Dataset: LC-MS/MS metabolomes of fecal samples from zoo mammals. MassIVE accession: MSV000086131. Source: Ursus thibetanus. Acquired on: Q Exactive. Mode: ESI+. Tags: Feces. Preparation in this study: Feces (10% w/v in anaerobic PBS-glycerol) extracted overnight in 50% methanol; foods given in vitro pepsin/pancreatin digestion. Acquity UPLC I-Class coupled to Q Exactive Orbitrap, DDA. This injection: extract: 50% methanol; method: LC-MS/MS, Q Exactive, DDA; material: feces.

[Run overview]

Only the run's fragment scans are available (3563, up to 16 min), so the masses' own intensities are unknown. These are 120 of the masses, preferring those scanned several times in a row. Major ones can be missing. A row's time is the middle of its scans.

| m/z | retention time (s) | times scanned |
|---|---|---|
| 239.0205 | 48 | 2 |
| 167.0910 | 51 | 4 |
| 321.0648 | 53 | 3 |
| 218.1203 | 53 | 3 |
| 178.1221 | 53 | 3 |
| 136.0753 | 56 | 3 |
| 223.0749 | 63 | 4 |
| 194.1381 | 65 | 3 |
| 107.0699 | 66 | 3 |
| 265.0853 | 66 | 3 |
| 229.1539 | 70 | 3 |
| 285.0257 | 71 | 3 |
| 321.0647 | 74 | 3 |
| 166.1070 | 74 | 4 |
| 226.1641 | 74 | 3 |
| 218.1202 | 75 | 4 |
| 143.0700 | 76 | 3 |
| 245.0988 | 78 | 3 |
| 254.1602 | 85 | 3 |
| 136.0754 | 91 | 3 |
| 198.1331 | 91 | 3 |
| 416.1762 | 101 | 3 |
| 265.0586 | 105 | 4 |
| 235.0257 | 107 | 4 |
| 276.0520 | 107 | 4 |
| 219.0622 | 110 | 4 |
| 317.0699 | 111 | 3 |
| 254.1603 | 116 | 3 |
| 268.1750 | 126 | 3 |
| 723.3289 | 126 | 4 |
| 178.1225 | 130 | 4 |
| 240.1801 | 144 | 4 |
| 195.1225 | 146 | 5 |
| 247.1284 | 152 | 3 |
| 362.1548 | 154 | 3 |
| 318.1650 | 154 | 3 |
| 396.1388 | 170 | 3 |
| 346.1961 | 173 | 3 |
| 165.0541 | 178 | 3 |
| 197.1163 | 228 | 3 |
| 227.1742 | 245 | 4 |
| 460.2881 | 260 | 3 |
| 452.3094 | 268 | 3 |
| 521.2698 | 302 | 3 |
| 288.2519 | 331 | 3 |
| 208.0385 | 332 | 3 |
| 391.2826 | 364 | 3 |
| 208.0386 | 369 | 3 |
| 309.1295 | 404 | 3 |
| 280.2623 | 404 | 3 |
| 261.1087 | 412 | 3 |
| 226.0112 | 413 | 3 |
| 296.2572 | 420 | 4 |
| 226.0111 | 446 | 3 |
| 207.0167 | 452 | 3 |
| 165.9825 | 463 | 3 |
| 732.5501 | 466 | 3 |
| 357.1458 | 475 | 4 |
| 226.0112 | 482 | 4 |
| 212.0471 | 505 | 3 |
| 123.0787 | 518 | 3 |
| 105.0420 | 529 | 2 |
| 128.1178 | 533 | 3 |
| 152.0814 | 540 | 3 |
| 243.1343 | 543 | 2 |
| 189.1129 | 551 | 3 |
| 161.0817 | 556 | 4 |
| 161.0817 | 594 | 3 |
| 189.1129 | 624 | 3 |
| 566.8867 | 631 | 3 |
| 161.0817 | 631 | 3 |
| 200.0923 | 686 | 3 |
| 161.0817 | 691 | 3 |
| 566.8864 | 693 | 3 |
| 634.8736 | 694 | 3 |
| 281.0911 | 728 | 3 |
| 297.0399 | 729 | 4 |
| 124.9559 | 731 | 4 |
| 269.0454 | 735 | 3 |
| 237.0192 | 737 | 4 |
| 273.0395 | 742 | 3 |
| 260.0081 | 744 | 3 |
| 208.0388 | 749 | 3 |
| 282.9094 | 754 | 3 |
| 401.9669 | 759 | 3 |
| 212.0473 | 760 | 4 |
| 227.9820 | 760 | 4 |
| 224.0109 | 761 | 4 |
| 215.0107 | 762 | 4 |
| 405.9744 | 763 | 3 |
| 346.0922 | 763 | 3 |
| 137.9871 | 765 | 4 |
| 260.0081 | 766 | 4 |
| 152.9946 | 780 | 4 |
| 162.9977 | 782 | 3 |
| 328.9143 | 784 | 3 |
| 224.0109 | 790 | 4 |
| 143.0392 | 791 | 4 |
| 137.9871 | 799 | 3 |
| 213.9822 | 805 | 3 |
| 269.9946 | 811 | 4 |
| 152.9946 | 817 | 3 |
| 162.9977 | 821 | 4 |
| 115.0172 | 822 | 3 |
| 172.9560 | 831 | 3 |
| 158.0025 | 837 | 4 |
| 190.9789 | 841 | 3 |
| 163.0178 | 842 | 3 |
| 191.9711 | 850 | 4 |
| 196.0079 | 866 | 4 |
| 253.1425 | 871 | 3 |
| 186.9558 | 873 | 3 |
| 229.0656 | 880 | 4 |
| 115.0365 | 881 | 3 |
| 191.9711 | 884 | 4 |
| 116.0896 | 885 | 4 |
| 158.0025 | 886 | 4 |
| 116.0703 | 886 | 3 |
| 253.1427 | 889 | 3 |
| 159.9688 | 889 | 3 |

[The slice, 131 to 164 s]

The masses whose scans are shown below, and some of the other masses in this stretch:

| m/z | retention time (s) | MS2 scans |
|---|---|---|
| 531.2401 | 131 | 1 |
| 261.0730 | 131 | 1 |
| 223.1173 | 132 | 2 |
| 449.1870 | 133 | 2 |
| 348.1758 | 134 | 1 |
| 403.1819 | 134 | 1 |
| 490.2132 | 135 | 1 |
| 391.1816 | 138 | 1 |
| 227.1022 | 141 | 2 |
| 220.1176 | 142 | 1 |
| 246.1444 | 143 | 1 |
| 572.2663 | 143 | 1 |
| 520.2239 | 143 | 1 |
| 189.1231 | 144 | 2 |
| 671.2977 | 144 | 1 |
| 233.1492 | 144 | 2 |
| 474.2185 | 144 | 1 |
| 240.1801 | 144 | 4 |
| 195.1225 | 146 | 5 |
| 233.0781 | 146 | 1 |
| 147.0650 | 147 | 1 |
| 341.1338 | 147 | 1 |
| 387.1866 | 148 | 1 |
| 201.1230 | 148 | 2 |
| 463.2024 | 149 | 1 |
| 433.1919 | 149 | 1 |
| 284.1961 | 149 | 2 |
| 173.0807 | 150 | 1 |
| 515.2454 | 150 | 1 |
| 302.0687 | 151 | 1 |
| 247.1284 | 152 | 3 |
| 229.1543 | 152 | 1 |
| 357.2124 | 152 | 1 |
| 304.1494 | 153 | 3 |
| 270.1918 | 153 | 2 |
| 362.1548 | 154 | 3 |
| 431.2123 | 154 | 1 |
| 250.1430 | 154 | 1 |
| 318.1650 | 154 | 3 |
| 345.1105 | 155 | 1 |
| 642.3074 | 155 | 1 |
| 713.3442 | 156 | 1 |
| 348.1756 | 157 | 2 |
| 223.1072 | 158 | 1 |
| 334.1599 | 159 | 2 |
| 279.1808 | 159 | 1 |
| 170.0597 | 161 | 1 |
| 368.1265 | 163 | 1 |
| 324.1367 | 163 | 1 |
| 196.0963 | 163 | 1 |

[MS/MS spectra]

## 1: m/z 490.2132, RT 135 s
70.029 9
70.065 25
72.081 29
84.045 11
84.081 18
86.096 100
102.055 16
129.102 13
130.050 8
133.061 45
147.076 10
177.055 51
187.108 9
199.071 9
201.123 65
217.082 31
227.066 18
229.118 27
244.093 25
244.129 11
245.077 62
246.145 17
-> Ion formula probably C19H32N5O10+.
Peak assignments: 246.145: C10H20N3O4+; 245.077: C9H13N2O6+; 244.129: C10H18N3O4+; 244.093: C9H14N3O5+; 229.118: C10H17N2O4+; 227.066: C9H11N2O5+; 217.082: C8H13N2O5+; 201.123: C9H17N2O3+; 199.071: C8H11N2O4+; 187.108: C8H15N2O3+; 177.055: C10H9O3+; 147.076: C5H11N2O3+; 133.061: C4H9N2O3+; 130.050: C5H8NO3+; 129.102: C6H13N2O+; 102.055: C4H8NO2+; 86.096: C5H12N+; 84.081: C5H10N+; 84.045: C4H6NO+; 72.081: C4H10N+; 70.065: C4H8N+; 70.029: C3H4NO+

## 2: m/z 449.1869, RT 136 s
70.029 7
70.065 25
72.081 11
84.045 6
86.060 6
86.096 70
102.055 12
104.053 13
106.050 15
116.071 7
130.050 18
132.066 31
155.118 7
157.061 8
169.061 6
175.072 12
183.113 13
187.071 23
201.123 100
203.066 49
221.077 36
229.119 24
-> Ion formula probably C17H29N4O10+. This spectrum alone may not be enough to confirm it.
Peak assignments: 229.119: C10H17N2O4+; 221.077: C7H13N2O6+; 203.066: C7H11N2O5+; 201.123: C9H17N2O3+; 187.071: C7H11N2O4+; 183.113: C9H15N2O2+; 175.072: C6H11N2O4+; 169.061: C7H9N2O3+; 157.061: C6H9N2O3+; 155.118: C8H15N2O+; 132.066: C5H10NO3+; 130.050: C5H8NO3+; 116.071: C5H10NO2+; 106.050: C3H8NO3+; 102.055: C4H8NO2+; 86.096: C5H12N+; 86.060: C4H8NO+; 84.045: C4H6NO+; 72.081: C4H10N+; 70.065: C4H8N+; 70.029: C3H4NO+

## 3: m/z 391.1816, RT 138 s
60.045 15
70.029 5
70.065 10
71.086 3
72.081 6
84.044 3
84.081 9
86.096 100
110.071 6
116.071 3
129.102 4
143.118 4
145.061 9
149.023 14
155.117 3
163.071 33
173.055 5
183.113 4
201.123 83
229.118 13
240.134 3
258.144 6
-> Ion C15H27N4O8+, likely [M+H]+ of C15H26N4O8; structure open.
Peak assignments: 258.144: C11H20N3O4+; 229.118: C10H17N2O4+; 201.123: C9H17N2O3+; 173.055: C6H9N2O4+; 163.071: C5H11N2O4+; 149.023: C8H5O3+; 145.061: C5H9N2O3+; 143.118: C7H15N2O+; 129.102: C6H13N2O+; 110.071: C5H8N3+; 86.096: C5H12N+; 84.081: C5H10N+; 72.081: C4H10N+; 70.065: C4H8N+; 70.029: C3H4NO+; 60.045: C2H6NO+

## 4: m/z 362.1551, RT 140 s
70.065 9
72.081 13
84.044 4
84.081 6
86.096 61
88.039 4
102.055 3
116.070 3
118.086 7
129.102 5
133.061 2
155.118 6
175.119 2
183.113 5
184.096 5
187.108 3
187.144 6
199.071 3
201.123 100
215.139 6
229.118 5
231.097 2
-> Ion C14H24N3O8+, likely [M+H]+ of C14H23N3O8; structure open.
Peak assignments: 229.118: C10H17N2O4+; 215.139: C10H19N2O3+; 201.123: C9H17N2O3+; 187.144: C9H19N2O2+; 184.096: C9H14NO3+; 183.113: C9H15N2O2+; 155.118: C8H15N2O+; 129.102: C6H13N2O+; 118.086: C5H12NO2+; 86.096: C5H12N+; 84.081: C5H10N+; 84.044: C4H6NO+; 72.081: C4H10N+; 70.065: C4H8N+

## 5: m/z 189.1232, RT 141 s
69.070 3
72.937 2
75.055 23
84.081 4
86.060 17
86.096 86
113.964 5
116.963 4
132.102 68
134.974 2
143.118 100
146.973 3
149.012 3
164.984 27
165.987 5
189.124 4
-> Ion C8H17N2O3+, likely [M+H]+ of C8H16N2O3; structure open.
Ranked candidates for C8H16N2O3 [M+H]+: Gly-Ile, CCC(C)C(NC(=O)CN)C(=O)O, p=0.15; Gly-Leu, CC(C)CC(NC(=O)CN)C(=O)O, p=0.12; not listed, p=0.73
Peak assignments: 189.124: C8H17N2O3+ precursor; 143.118: C7H15N2O+; 132.102: C6H14NO2+; 86.096: C5H12N+; 86.060: C4H8NO+; 84.081: C5H10N+; 75.055: C2H7N2O+

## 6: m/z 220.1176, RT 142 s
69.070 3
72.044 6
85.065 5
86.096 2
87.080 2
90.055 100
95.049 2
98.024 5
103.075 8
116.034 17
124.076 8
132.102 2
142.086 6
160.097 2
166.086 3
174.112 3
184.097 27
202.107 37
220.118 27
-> pantothenic acid, C9H17NO5, [M+H]+, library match (level 2). SMILES CC(C)(CO)C(O)C(=O)NCCC(=O)O.
Peak assignments: 220.118: C9H18NO5+ precursor; 202.107: C9H16NO4+; 184.097: C9H14NO3+; 174.112: C8H16NO3+; 166.086: C9H12NO2+; 160.097: C7H14NO3+ (piece *CNC(=O)C(O)C(C)(C)CO); 142.086: C7H12NO2+; 124.076: C7H10NO+; 116.034: C4H6NO3+ (piece *C(=O)NCCC(=O)O); 103.075: C5H11O2+ (piece *C(O)C(C)(C)CO); 98.024: C4H4NO2+; 95.049: C6H7O+; 90.055: C3H8NO2+; 87.080: C5H11O+; 86.096: C5H12N+; 85.065: C5H9O+; 72.044: C3H6NO+; 69.070: C5H9+

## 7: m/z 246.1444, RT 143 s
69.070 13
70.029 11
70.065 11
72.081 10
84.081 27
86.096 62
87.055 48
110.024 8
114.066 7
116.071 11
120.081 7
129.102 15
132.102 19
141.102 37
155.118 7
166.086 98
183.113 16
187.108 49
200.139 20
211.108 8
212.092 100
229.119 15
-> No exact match. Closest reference: aspartylleucine, CC(C)CC(NC(=O)C(N)CC(=O)O)C(=O)O ([M+H]+ 247.1288), shifted by -0.9840 (+HN -O). Ion C10H20N3O4+, neutral C10H19N3O4. Most simply O replaced by NH (such as acid to amide), position undetermined. The formula is firmer than the structure.
Peak assignments: 229.119: C10H17N2O4+; 211.108: C10H15N2O3+; 200.139: C9H18N3O2+; 187.108: C8H15N2O3+; 183.113: C9H15N2O2+; 166.086: C9H12NO2+; 155.118: C8H15N2O+; 141.102: C7H13N2O+; 132.102: C6H14NO2+; 129.102: C6H13N2O+; 120.081: C8H10N+; 116.071: C5H10NO2+; 114.066: C4H8N3O+; 110.024: C5H4NO2+; 87.055: C3H7N2O+; 86.096: C5H12N+; 84.081: C5H10N+; 72.081: C4H10N+; 70.065: C4H8N+; 70.029: C3H4NO+; 69.070: C5H9+

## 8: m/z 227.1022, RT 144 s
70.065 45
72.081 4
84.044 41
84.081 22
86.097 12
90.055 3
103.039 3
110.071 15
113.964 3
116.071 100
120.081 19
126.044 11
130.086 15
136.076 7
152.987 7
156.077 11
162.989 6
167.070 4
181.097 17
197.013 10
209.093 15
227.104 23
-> C10H14N2O4, [M+H]+: PyroGlu-Pro or an isomer (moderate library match). O=C1CCC(C(=O)N2CCCC2C(=O)O)N1.
Peak assignments: 227.104: C10H15N2O4+ precursor; 209.093: C10H13N2O3+; 181.097: C9H13N2O2+; 167.070: C9H11O3+; 136.076: C8H10NO+; 120.081: C8H10N+; 116.071: C5H10NO2+; 86.097: C5H12N+; 84.081: C5H10N+; 84.044: C4H6NO+; 72.081: C4H10N+; 70.065: C4H8N+

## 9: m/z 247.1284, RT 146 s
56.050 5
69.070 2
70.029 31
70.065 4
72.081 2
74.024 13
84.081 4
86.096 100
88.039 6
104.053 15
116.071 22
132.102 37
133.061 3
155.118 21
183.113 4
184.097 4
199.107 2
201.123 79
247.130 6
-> Ion C10H19N2O5+, likely [M+H]+ of C10H18N2O5; structure open.
Ranked candidates for C10H18N2O5 [M+H]+: beta-Aspartylleucine, CC(C)CC(NC(=O)CC(N)C(=O)O)C(=O)O, p=0.43; Asp-Ile, CCC(C)C(NC(=O)C(N)CC(=O)O)C(=O)O, p=0.03; not listed, p=0.54
Peak assignments: 247.130: C10H19N2O5+ precursor; 201.123: C9H17N2O3+; 155.118: C8H15N2O+; 132.102: C6H14NO2+; 116.071: C5H10NO2+; 88.039: C3H6NO2+; 86.096: C5H12N+; 74.024: C2H4NO2+; 70.065: C4H8N+; 70.029: C3H4NO+; 56.050: C3H6N+

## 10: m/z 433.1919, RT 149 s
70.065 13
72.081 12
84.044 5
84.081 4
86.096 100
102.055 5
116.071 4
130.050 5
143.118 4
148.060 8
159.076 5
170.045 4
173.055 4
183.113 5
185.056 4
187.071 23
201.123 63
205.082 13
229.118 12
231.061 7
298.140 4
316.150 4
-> Ion C17H29N4O9+, likely [M+H]+ of C17H28N4O9; structure open. Class: Polypeptides.
Peak assignments: 298.140: C13H20N3O5+; 231.061: C8H11N2O6+; 229.118: C10H17N2O4+; 205.082: C7H13N2O5+; 201.123: C9H17N2O3+; 187.071: C7H11N2O4+; 183.113: C9H15N2O2+; 173.055: C6H9N2O4+; 159.076: C6H11N2O3+; 148.060: C5H10NO4+; 130.050: C5H8NO3+; 116.071: C5H10NO2+; 102.055: C4H8NO2+; 86.096: C5H12N+; 84.081: C5H10N+; 84.044: C4H6NO+; 72.081: C4H10N+; 70.065: C4H8N+

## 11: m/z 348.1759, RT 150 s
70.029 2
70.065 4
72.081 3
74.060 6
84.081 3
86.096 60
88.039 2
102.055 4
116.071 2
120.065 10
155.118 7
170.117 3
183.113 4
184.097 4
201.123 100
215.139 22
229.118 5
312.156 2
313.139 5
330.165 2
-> Ion C14H26N3O7+, likely [M+H]+ of C14H25N3O7; structure open.
Ranked candidates for C14H25N3O7 [M+H]+: Asp-Leu-Thr, CC(C)CC(NC(=O)C(N)CC(=O)O)C(=O)NC(C(=O)O)C(C)O, p=0.20; Asp-Ile-Thr, CCC(C)C(NC(=O)C(N)CC(=O)O)C(=O)NC(C(=O)O)C(C)O, p=0.13; not listed, p=0.67
Peak assignments: 313.139: C14H21N2O6+; 229.118: C10H17N2O4+; 215.139: C10H19N2O3+; 201.123: C9H17N2O3+; 184.097: C9H14NO3+; 183.113: C9H15N2O2+; 155.118: C8H15N2O+; 120.065: C4H10NO3+; 102.055: C4H8NO2+; 86.096: C5H12N+; 74.060: C3H8NO+

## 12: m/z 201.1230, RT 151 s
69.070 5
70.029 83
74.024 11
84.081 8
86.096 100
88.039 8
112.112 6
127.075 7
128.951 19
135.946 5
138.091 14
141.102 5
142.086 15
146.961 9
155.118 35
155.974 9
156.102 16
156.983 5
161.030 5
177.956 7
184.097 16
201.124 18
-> Ion formula C9H17N2O3+; adduct and structure open. May be an in-source fragment.
Peak assignments: 201.124: C9H17N2O3+ precursor; 184.097: C9H14NO3+; 156.102: C8H14NO2+; 155.118: C8H15N2O+; 142.086: C7H12NO2+; 141.102: C7H13N2O+; 138.091: C8H12NO+; 127.075: C7H11O2+; 112.112: C7H14N+; 88.039: C3H6NO2+; 86.096: C5H12N+; 84.081: C5H10N+; 74.024: C2H4NO2+; 70.029: C3H4NO+; 69.070: C5H9+

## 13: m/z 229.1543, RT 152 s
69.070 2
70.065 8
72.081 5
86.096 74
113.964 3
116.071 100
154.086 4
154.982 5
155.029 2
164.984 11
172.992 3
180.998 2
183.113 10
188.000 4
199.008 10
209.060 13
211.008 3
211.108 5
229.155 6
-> Ion C11H21N2O3+, likely [M+H]+ of C11H20N2O3; structure open.
Ranked candidates for C11H20N2O3 [M+H]+: Leucylproline, CC(C)CC(N)C(=O)N1CCCC1C(=O)O, p=0.18; H-Ile-Pro-OH, CCC(C)C(N)C(=O)N1CCCC1C(=O)O, p=0.12; not listed, p=0.70
Peak assignments: 229.155: C11H21N2O3+ precursor; 183.113: C9H15N2O2+; 116.071: C5H10NO2+; 86.096: C5H12N+; 72.081: C4H10N+; 70.065: C4H8N+

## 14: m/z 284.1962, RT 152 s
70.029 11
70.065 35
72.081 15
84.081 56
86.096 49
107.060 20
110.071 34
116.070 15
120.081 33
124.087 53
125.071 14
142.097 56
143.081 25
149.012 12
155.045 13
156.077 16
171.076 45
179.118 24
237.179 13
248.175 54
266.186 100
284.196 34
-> Ion formula probably C14H26N3O3+. Another ion of the same compound would help confirm this.
Peak assignments: 284.196: C14H26N3O3+ precursor; 266.186: C14H24N3O2+; 248.175: C14H22N3O+; 179.118: C10H15N2O+; 171.076: C7H11N2O3+; 156.077: C6H10N3O2+; 155.045: C6H7N2O3+; 143.081: C6H11N2O2+; 142.097: C6H12N3O+; 125.071: C6H9N2O+; 124.087: C6H10N3+; 120.081: C8H10N+; 116.070: C5H10NO2+; 110.071: C5H8N3+; 107.060: C6H7N2+; 86.096: C5H12N+; 84.081: C5H10N+; 72.081: C4H10N+; 70.065: C4H8N+; 70.029: C3H4NO+

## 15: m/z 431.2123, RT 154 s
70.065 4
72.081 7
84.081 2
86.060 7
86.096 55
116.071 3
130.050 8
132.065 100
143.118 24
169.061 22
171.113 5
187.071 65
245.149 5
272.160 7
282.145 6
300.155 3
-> Ion C18H31N4O8+, likely [M+H]+ of C18H30N4O8; structure open.
Peak assignments: 282.145: C13H20N3O4+; 272.160: C12H22N3O4+; 245.149: C11H21N2O4+; 187.071: C7H11N2O4+; 171.113: C8H15N2O2+; 169.061: C7H9N2O3+; 143.118: C7H15N2O+; 132.065: C5H10NO3+; 130.050: C5H8NO3+; 86.096: C5H12N+; 86.060: C4H8NO+; 72.081: C4H10N+

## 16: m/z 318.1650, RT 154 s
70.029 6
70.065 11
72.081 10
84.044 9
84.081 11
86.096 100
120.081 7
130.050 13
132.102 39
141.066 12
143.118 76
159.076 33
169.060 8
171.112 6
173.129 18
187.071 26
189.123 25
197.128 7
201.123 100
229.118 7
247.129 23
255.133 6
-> Ion C13H24N3O6+, likely [M+H]+ of C13H23N3O6; structure open.
Peak assignments: 255.133: C12H19N2O4+; 247.129: C10H19N2O5+; 229.118: C10H17N2O4+; 201.123: C9H17N2O3+; 197.128: C10H17N2O2+; 189.123: C8H17N2O3+; 187.071: C7H11N2O4+; 173.129: C8H17N2O2+; 171.112: C8H15N2O2+; 169.060: C7H9N2O3+; 159.076: C6H11N2O3+; 143.118: C7H15N2O+; 141.066: C6H9N2O2+; 132.102: C6H14NO2+; 130.050: C5H8NO3+; 120.081: C8H10N+; 86.096: C5H12N+; 84.081: C5H10N+; 84.044: C4H6NO+; 72.081: C4H10N+; 70.065: C4H8N+; 70.029: C3H4NO+

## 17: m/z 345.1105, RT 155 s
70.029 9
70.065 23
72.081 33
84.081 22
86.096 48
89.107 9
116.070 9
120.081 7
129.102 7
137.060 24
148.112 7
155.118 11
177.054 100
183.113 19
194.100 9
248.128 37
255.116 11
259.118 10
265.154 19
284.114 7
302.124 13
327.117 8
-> Ion C14H21N2O6S+, likely [M+H]+ of C14H20N2O6S; structure open. This scan alone may not settle the call.
Ranked candidates for C14H20N2O6S [M+H]+: COc1cc(C=CC(O)=NCCCCN)ccc1OS(=O)(=O)O, p=0.36; not listed, p=0.64
Peak assignments: 284.114: C13H18NO6+; 265.154: C14H21N2O3+; 259.118: C12H19O6+; 255.116: C12H19N2O2S+; 248.128: C14H18NO3+; 194.100: C11H16NS+; 183.113: C9H15N2O2+; 177.054: C10H9O3+; 155.118: C8H15N2O+; 148.112: C10H14N+; 137.060: C8H9O2+; 129.102: C6H13N2O+; 120.081: C8H10N+; 116.070: C5H10NO2+; 89.107: C4H13N2+; 86.096: C5H12N+; 84.081: C5H10N+; 72.081: C4H10N+; 70.065: C4H8N+; 70.029: C3H4NO+

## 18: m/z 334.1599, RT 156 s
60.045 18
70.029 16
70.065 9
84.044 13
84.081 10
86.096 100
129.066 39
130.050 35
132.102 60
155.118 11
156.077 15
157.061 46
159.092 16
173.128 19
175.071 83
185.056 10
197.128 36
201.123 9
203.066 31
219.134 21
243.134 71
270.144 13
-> Ion C13H24N3O7+, likely [M+H]+ of C13H23N3O7; structure open.
Peak assignments: 270.144: C12H20N3O4+; 243.134: C11H19N2O4+; 219.134: C9H19N2O4+; 203.066: C7H11N2O5+; 201.123: C9H17N2O3+; 197.128: C10H17N2O2+; 185.056: C7H9N2O4+; 175.071: C6H11N2O4+; 173.128: C8H17N2O2+; 159.092: C10H11N2+; 157.061: C6H9N2O3+; 156.077: C6H10N3O2+; 155.118: C8H15N2O+; 132.102: C6H14NO2+; 130.050: C5H8NO3+; 129.066: C5H9N2O2+; 86.096: C5H12N+; 84.081: C5H10N+; 84.044: C4H6NO+; 70.065: C4H8N+; 70.029: C3H4NO+; 60.045: C2H6NO+

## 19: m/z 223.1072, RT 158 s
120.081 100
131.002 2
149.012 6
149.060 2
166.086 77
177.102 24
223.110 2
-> C11H14N2O3, seen as [M+H]+. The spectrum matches Glycyl-L-phenylalanine, NCC(=O)NC(Cc1ccccc1)C(=O)O (MSI level 2).
Peak assignments: 223.110: C11H15N2O3+ precursor; 177.102: C10H13N2O+; 166.086: C9H12NO2+ (piece *NC(Cc1ccccc1)C(=O)O); 149.060: C9H9O2+ (piece *C(Cc1ccccc1)C(=O)O); 120.081: C8H10N+ phenylalanine immonium

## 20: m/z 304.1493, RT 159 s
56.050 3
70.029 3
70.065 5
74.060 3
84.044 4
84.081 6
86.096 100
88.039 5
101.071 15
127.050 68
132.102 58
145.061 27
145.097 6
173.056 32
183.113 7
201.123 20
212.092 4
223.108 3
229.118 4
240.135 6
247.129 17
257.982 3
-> Ion C12H22N3O6+, likely [M+H]+ of C12H21N3O6; structure open.
Ranked candidates for C12H21N3O6 [M+H]+: Gly-Asp-Leu, CC(C)CC(NC(=O)C(CC(=O)O)NC(=O)CN)C(=O)O, p=0.11; Gly-Asp-Ile, CCC(C)C(NC(=O)C(CC(=O)O)NC(=O)CN)C(=O)O, p=0.11; not listed, p=0.78
Peak assignments: 247.129: C10H19N2O5+; 240.135: C11H18N3O3+; 229.118: C10H17N2O4+; 212.092: C10H14NO4+; 201.123: C9H17N2O3+; 183.113: C9H15N2O2+; 173.056: C6H9N2O4+; 145.097: C6H13N2O2+; 145.061: C5H9N2O3+; 132.102: C6H14NO2+; 127.050: C5H7N2O2+; 101.071: C4H9N2O+; 88.039: C3H6NO2+; 86.096: C5H12N+; 84.081: C5H10N+; 70.065: C4H8N+

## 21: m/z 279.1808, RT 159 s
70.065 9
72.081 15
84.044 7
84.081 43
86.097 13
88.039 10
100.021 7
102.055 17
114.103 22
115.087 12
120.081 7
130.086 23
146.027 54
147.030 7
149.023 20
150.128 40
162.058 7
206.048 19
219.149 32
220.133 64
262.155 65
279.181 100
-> Neutral losses: NH3 to 262.155. By mass alone: 150.128 C10H16N+, 130.086 C6H12NO2+, 120.081 C8H10N+, 115.087 C5H11N2O+, 114.103 C5H12N3+, 102.055 C4H8NO2+, 88.039 C3H6NO2+, 86.097 C5H12N+, 84.081 C5H10N+, 84.044 C4H6NO+, 72.081 C4H10N+, 70.065 C4H8N+.

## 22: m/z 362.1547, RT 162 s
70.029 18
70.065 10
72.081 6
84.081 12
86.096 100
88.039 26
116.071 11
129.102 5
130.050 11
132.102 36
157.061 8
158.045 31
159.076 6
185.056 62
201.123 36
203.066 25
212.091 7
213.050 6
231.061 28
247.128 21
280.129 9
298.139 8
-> Ion C14H24N3O8+, likely [M+H]+ of C14H23N3O8; structure open.
Ranked candidates for C14H23N3O8 [M+H]+: Asp-Asp-Ile, CCC(C)C(NC(=O)C(CC(=O)O)NC(=O)C(N)CC(=O)O)C(=O)O, p=0.12; Asp-Asp-Leu, CC(C)CC(NC(=O)C(CC(=O)O)NC(=O)C(N)CC(=O)O)C(=O)O, p=0.11; not listed, p=0.77
Peak assignments: 298.139: C13H20N3O5+; 280.129: C13H18N3O4+; 247.128: C10H19N2O5+; 231.061: C8H11N2O6+; 213.050: C8H9N2O5+; 212.091: C10H14NO4+; 203.066: C7H11N2O5+; 201.123: C9H17N2O3+; 185.056: C7H9N2O4+; 159.076: C6H11N2O3+; 158.045: C6H8NO4+; 157.061: C6H9N2O3+; 132.102: C6H14NO2+; 130.050: C5H8NO3+; 129.102: C6H13N2O+; 116.071: C5H10NO2+; 88.039: C3H6NO2+; 86.096: C5H12N+; 84.081: C5H10N+; 72.081: C4H10N+; 70.065: C4H8N+; 70.029: C3H4NO+

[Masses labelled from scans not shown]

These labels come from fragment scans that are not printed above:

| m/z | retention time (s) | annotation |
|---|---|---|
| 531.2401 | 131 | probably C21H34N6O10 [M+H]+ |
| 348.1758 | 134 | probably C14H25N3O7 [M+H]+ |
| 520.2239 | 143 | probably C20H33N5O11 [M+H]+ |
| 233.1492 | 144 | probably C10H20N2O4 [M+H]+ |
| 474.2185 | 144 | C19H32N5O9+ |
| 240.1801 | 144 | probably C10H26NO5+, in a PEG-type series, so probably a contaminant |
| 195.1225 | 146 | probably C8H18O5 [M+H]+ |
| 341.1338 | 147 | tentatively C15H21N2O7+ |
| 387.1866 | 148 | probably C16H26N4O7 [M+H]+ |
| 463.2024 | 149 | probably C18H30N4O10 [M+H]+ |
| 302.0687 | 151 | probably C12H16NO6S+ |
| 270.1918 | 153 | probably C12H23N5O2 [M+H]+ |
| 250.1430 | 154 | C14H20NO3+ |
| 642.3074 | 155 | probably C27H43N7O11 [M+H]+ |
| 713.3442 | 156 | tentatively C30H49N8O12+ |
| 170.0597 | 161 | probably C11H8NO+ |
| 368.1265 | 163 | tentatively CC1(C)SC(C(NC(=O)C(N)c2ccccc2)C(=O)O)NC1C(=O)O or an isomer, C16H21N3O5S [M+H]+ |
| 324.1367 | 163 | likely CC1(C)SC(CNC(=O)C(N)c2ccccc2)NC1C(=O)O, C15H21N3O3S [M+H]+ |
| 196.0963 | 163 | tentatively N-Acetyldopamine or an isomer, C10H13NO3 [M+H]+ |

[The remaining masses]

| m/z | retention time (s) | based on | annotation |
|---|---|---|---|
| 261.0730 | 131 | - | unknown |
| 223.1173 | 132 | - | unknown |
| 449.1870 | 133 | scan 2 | tentatively C17H29N4O10+ |
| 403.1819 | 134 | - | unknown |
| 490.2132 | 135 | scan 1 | tentatively C19H32N5O10+ |
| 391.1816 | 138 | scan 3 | probably C15H26N4O8 [M+H]+ |
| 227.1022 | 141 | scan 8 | tentatively PyroGlu-Pro or an isomer, C10H14N2O4 [M+H]+ |
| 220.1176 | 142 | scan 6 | putatively pantothenic acid, C9H17NO5 [M+H]+ |
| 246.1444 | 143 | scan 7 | probably C10H19N3O4 [M+H]+ |
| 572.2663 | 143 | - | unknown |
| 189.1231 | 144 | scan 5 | probably C8H16N2O3 [M+H]+ |
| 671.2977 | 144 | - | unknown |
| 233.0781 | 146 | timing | probably [M+K]+ of the molecule that gives 195.1225 (C8H18O5) |
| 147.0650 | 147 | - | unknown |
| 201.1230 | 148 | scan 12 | C9H17N2O3+ |
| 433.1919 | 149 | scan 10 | probably C17H28N4O9 [M+H]+ |
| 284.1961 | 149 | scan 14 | tentatively C14H26N3O3+ |
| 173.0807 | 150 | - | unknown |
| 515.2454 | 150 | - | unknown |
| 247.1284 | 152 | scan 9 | probably C10H18N2O5 [M+H]+ |
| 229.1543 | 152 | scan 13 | probably C11H20N2O3 [M+H]+ |
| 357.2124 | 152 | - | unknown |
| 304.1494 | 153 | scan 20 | probably C12H21N3O6 [M+H]+ |
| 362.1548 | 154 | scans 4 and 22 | probably C14H23N3O8 [M+H]+ |
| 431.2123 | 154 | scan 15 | probably C18H30N4O8 [M+H]+ |
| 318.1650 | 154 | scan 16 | probably C13H23N3O6 [M+H]+ |
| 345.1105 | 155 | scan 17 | probably C14H20N2O6S [M+H]+ |
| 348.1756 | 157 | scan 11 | probably C14H25N3O7 [M+H]+ |
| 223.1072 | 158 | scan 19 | putatively Glycyl-L-phenylalanine, C11H14N2O3 [M+H]+ |
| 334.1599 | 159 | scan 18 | probably C13H23N3O7 [M+H]+ |
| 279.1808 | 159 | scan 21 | unknown |

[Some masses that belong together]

- At 146 s, 2 masses probably come from one molecule, C8H18O5: 195.1225 [M+H]+ and 233.0781 [M+K]+.